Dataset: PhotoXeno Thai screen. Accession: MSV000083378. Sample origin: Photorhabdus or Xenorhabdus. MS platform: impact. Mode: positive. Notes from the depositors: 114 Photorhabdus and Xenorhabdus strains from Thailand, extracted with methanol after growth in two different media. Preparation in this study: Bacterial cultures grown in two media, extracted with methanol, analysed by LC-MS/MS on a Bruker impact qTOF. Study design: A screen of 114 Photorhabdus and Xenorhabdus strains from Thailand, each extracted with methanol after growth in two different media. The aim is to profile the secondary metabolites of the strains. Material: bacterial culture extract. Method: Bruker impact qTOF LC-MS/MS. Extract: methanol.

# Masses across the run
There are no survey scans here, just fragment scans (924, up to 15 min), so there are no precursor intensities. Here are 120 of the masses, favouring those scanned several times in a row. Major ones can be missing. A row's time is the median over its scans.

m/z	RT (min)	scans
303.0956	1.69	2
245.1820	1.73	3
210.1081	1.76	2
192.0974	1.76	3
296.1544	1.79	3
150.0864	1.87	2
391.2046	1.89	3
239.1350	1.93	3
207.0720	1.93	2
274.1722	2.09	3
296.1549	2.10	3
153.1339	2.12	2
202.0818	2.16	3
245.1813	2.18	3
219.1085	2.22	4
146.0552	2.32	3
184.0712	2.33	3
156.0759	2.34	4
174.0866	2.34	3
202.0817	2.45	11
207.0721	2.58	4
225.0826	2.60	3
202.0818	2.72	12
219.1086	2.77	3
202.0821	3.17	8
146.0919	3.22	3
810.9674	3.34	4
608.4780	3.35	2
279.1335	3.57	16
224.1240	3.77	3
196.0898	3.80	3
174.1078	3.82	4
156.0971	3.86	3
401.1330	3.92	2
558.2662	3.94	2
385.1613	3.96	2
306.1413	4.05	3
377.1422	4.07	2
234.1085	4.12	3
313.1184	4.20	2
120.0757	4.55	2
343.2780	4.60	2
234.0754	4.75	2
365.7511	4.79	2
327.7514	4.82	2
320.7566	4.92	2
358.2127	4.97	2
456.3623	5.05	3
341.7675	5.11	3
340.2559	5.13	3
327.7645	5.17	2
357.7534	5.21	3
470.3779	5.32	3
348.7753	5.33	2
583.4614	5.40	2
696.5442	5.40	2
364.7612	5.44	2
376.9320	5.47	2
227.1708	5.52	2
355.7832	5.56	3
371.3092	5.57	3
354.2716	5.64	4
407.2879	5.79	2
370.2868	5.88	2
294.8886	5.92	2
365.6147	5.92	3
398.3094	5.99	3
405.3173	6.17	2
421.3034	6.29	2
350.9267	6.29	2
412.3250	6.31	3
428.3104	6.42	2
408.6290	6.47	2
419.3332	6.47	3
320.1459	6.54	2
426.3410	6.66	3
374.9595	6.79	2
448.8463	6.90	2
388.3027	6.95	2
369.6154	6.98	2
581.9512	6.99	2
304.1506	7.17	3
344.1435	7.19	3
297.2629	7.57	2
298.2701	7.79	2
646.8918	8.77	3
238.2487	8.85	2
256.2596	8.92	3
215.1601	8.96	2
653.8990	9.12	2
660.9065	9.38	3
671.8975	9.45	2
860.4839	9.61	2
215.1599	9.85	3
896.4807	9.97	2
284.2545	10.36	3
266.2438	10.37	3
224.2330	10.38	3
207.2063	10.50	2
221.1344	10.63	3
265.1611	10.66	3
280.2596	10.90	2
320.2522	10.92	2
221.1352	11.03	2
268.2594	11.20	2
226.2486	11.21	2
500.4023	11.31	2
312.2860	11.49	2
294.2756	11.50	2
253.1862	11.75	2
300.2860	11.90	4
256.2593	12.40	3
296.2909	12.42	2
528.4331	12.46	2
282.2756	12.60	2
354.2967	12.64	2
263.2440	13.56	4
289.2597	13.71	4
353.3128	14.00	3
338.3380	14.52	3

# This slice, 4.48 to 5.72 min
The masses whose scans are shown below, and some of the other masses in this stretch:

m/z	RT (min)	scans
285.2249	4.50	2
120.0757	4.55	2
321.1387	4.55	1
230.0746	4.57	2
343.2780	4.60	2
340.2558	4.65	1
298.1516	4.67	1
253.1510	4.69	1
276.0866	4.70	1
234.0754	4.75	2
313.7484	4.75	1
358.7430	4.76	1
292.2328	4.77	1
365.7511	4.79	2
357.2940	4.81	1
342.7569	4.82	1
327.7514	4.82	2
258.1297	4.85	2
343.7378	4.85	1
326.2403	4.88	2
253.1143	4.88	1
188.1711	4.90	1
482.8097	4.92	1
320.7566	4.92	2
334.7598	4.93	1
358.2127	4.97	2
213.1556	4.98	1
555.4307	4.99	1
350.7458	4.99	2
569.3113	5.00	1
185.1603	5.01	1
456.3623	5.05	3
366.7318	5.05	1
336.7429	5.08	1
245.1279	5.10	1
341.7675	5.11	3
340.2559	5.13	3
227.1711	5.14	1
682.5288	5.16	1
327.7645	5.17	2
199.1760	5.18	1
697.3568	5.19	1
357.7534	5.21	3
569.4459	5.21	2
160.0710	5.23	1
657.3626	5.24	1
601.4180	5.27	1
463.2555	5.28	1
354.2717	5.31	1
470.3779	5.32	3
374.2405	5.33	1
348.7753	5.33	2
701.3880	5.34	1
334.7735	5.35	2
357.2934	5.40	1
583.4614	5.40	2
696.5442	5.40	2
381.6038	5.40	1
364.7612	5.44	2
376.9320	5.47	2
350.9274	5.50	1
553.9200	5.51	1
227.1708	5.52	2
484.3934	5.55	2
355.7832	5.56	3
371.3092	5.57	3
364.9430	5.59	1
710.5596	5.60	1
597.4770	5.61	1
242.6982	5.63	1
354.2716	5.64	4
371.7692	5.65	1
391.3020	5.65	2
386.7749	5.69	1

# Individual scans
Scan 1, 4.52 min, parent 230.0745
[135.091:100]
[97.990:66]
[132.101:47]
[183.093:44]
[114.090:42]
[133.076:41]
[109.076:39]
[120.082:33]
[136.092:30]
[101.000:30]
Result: Best ion formula, uncertain: C11H13NNaO3+. Another ion of the same compound would help confirm this. Much of the strong signal is not assigned to this ion.

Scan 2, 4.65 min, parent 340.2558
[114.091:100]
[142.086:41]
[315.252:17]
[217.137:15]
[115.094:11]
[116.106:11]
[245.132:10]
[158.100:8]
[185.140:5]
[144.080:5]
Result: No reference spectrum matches. Candidate ion formulas, none certain: C18H34N3O3+, score 0.16.

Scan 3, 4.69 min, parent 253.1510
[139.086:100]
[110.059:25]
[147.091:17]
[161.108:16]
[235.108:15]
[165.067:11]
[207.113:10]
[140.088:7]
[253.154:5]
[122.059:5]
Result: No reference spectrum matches. Candidate ion formulas, none certain: C13H21N2O3+, score 0.13.

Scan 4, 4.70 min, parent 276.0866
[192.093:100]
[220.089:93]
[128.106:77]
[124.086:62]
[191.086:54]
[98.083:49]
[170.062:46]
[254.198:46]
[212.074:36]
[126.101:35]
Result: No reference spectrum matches. No confident formula.

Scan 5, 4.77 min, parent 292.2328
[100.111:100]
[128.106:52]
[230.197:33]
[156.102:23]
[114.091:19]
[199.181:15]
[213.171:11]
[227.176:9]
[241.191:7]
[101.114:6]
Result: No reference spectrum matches. No confident formula. Small ions: 100.111 C6H14N+.

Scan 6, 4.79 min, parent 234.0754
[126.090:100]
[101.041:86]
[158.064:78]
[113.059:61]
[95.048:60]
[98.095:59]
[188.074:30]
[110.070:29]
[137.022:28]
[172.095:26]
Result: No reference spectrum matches. Candidate ion formulas, none certain: C9H16NO4S+, score 0.41. Small ions: 98.095 C6H12N+.

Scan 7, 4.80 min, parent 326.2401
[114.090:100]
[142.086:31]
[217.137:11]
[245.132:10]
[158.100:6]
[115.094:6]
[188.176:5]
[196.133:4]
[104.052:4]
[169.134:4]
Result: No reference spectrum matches. Candidate ion formulas, none certain: C17H32N3O3+, score 0.10.

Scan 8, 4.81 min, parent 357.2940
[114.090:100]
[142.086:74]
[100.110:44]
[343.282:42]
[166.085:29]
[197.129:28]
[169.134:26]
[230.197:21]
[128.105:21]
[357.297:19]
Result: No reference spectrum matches. No confident formula. Small ions: 100.110 C6H14N+.

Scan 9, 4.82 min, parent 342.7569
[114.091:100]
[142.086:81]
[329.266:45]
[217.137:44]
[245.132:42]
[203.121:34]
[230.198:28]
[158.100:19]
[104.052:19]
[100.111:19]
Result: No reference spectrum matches. No confident formula. Small ions: 100.111 C6H14N+.

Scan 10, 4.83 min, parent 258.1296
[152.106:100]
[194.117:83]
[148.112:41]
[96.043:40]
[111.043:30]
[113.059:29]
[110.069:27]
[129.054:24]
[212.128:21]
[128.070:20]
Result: Likely formula C12H19NO5 ([M+H]+, ion C12H20NO5+). (p = 0.72).
Assigned peaks:
  m/z 96.043 C5H6NO+
  m/z 111.043 C6H7O2+
  m/z 113.059 C6H9O2+
  m/z 128.070 C6H10NO2+
  m/z 129.054 C6H9O3+
  m/z 148.112 C10H14N+
  m/z 152.106 C9H14NO+
  m/z 194.117 C11H16NO2+ (loss of CH2O2 + H2O)
  m/z 212.128 C11H18NO3+ (loss of CH2O2)

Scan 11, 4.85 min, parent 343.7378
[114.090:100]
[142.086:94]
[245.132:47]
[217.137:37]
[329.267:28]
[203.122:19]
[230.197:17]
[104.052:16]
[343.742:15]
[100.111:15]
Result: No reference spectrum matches. No confident formula. Small ions: 100.111 C6H14N+.

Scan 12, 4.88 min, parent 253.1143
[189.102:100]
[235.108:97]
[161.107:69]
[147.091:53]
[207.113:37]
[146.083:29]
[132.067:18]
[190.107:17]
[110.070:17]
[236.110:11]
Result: Tentatively 3-ethyl-2,5-pyrazinedipropanoic acid, CCc1nc(CCC(=O)O)cnc1CCC(=O)O or a related isomer (C12H16N2O4, [M+H]+). (p = 0.52). Class: Diazines.
Assigned peaks:
  m/z 147.091 C9H11N2+
  m/z 161.107 C10H13N2+ (loss of C2H4O4)
  m/z 189.102 C11H13N2O+ (loss of CH2O2 + H2O)
  m/z 207.113 C11H15N2O2+ (loss of CH2O2)
  m/z 235.108 C12H15N2O3+ (loss of H2O)
Chance of each structure for C12H16N2O4 [M+H]+:
  0.43 3-ethyl-2,5-pyrazinedipropanoic acid, CCc1nc(CCC(=O)O)cnc1CCC(=O)O
  0.11 Cc1nc(CCC(=O)O)c(C)nc1CCC(=O)O
  0.03 O=C(O)CCCc1cnc(CCCC(=O)O)cn1 (in silico)
  0.43 none of these

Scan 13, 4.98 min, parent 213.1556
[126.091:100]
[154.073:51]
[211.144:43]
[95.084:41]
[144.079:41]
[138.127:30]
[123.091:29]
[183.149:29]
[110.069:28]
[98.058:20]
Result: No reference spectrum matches. No confident formula.

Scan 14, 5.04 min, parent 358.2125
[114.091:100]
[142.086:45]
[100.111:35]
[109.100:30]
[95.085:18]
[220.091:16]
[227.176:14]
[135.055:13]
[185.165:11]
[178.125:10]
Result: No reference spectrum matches. Candidate ion formulas, none certain: C17H32N3O3S+, score 0.14. Small ions: 100.111 C6H14N+.

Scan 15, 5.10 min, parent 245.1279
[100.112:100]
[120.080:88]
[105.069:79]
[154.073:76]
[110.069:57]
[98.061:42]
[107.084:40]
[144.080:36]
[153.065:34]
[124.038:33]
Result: Best ion formula, uncertain: C14H17N2O2+. A better scan would help confirm this. (p = 0.81).
Assigned peaks:
  m/z 98.061 C5H8NO+
  m/z 105.069 C8H9+
  m/z 107.084 C8H11+
  m/z 120.080 C8H10N+
  m/z 124.038 C6H6NO2+
  m/z 153.065 C7H9N2O2+ (loss of C7H8)

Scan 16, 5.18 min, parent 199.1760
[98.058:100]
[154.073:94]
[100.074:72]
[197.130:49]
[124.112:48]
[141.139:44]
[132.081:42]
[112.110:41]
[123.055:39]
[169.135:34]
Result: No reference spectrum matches. No confident formula. Small ions: 112.110 C7H14N+.

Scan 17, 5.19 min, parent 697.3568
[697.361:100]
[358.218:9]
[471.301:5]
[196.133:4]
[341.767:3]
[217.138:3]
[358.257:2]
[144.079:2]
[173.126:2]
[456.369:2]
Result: Best ion formula, uncertain: C30H58NaO16+. Another ion of the same compound would help confirm this.

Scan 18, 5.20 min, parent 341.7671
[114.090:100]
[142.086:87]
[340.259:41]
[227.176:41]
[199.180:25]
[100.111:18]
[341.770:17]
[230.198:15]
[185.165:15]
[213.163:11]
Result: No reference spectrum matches. No confident formula. Small ions: 100.111 C6H14N+.

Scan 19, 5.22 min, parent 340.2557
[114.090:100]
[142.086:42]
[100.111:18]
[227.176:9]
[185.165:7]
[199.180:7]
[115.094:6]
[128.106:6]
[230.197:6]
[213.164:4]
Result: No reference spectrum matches. Candidate ion formulas, none certain: C18H34N3O3+, score 0.23. Small ions: 100.111 C6H14N+.

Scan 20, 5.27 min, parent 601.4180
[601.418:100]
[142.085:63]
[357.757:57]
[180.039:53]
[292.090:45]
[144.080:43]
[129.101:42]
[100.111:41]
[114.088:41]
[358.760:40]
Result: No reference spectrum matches. No confident formula. Small ions: 100.111 C6H14N+.

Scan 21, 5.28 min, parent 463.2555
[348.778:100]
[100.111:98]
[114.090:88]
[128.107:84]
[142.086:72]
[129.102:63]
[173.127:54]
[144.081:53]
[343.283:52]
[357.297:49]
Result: Likely formula C20H38N4O6S ([M+H]+, ion C20H39N4O6S+). A better scan would help confirm this. (p = 0.91).
Assigned peaks:
  m/z 100.111 C6H14N+
  m/z 114.090 C6H12NO+
  m/z 128.107 C7H14NO+
  m/z 129.102 C6H13N2O+
  m/z 142.086 C7H12NO2+
  m/z 173.127 C8H17N2O2+

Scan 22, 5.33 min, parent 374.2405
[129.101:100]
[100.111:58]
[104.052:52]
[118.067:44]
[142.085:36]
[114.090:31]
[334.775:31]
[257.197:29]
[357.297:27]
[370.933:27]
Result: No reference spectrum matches. No confident formula. Small ions: 100.111 C6H14N+.

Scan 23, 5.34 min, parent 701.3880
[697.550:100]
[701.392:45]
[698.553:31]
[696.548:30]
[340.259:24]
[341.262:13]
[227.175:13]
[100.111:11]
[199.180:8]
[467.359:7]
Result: Best ion formula, uncertain: C30H62NaO16+. Another ion of the same compound would help confirm this. Much of the strong signal is not assigned to this ion.

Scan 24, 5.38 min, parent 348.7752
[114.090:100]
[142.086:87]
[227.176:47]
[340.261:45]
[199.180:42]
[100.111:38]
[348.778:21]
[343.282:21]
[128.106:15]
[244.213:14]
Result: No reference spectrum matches. No confident formula. Small ions: 100.111 C6H14N+.

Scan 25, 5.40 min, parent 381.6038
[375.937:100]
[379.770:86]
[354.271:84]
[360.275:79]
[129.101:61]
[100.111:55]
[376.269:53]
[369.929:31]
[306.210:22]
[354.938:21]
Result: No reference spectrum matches. No confident formula. Small ions: 100.111 C6H14N+.

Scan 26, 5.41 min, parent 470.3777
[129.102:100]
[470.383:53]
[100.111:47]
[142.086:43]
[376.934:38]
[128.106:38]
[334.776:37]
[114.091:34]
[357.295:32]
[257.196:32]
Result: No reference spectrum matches. No confident formula. Small ions: 100.111 C6H14N+.

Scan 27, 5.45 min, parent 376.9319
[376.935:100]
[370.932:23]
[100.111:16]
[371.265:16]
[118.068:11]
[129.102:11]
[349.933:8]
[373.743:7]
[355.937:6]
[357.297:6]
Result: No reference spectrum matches. No confident formula. Small ions: 100.111 C6H14N+.

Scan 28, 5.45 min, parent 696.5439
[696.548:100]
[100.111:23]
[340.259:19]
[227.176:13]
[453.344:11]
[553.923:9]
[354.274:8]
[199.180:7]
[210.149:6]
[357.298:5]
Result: Best ion formula, uncertain: C35H70N9O5+. (p = 0.59).
Assigned peaks:
  m/z 100.111 C6H14N+
  m/z 199.180 C11H23N2O+
  m/z 210.149 C12H20NO2+
  m/z 696.548 C35H70N9O5+ precursor

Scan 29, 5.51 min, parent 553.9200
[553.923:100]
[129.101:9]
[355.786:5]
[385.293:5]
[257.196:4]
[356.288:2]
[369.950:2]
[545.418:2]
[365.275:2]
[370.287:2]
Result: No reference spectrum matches. No confident formula.

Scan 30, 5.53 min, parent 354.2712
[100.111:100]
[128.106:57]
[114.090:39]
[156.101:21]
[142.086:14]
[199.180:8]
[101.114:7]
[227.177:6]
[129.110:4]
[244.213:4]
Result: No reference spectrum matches. Candidate ion formulas, none certain: C19H36N3O3+, score 0.34. Small ions: 100.111 C6H14N+.

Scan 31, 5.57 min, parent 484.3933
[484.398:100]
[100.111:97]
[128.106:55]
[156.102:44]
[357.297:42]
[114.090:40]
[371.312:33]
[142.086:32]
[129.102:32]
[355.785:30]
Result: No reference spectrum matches. No confident formula. Small ions: 100.111 C6H14N+.

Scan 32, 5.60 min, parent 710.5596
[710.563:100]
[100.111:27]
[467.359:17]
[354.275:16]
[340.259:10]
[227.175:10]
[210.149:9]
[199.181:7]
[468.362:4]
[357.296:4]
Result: Best ion formula, uncertain: C36H72N9O5+. (p = 0.54).
Assigned peaks:
  m/z 100.111 C6H14N+
  m/z 199.181 C11H23N2O+
  m/z 210.149 C12H20NO2+
  m/z 710.563 C36H72N9O5+ precursor

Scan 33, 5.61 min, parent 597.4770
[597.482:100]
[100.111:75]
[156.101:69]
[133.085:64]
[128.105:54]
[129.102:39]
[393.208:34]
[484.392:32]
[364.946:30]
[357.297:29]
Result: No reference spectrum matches. No confident formula. Small ions: 100.111 C6H14N+.

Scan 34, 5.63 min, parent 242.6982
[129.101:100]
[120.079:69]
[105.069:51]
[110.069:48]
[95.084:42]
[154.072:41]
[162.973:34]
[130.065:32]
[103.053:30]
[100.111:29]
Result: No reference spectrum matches. No confident formula.

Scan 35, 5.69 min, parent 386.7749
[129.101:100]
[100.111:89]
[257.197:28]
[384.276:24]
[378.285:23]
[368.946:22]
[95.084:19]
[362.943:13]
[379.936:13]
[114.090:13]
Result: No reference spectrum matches. No confident formula. Small ions: 100.111 C6H14N+.

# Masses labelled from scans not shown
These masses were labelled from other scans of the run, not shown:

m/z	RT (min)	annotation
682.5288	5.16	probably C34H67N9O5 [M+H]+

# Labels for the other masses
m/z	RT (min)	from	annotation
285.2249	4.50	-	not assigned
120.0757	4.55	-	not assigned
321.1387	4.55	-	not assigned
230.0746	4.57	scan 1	tentatively C11H13NNaO3+ (the spectrum may be mixed)
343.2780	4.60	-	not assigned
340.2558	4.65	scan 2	not assigned
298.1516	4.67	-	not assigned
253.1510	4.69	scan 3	not assigned
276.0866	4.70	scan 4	not assigned
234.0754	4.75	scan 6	not assigned
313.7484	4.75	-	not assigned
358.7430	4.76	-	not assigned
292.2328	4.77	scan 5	not assigned
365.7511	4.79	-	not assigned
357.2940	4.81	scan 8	not assigned
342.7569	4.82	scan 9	not assigned
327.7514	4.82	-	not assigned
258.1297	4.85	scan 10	probably C12H19NO5 [M+H]+
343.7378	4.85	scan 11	not assigned
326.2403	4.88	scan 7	not assigned
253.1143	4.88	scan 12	tentatively 3-ethyl-2,5-pyrazinedipropanoic acid or an isomer, C12H16N2O4 [M+H]+
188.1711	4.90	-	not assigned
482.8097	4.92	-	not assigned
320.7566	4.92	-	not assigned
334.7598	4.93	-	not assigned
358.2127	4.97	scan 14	not assigned
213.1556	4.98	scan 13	not assigned
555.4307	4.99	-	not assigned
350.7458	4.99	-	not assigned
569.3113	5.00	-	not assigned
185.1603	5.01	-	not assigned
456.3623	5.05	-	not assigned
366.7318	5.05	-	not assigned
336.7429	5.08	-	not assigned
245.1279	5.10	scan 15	tentatively C14H17N2O2+
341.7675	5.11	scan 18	not assigned
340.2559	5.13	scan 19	not assigned
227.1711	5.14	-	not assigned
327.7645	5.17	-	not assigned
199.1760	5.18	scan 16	not assigned
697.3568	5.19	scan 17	tentatively C30H58NaO16+
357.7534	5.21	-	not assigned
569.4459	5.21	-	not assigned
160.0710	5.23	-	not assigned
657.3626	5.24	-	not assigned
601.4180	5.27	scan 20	not assigned
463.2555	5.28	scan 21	probably C20H38N4O6S [M+H]+
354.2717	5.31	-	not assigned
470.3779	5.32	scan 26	not assigned
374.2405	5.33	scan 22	not assigned
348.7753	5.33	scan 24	not assigned
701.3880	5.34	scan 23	tentatively C30H62NaO16+ (the spectrum may be mixed)
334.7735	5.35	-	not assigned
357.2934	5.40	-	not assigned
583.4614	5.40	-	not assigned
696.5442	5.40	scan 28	tentatively C35H70N9O5+
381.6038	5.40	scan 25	not assigned
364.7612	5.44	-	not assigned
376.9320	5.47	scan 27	not assigned
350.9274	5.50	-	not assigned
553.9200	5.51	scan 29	not assigned
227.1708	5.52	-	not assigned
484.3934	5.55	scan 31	not assigned
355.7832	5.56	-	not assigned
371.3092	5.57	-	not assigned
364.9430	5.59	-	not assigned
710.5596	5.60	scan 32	tentatively C36H72N9O5+
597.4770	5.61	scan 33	not assigned
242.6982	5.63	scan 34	not assigned
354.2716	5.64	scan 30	not assigned
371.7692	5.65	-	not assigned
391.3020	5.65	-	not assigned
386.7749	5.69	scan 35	not assigned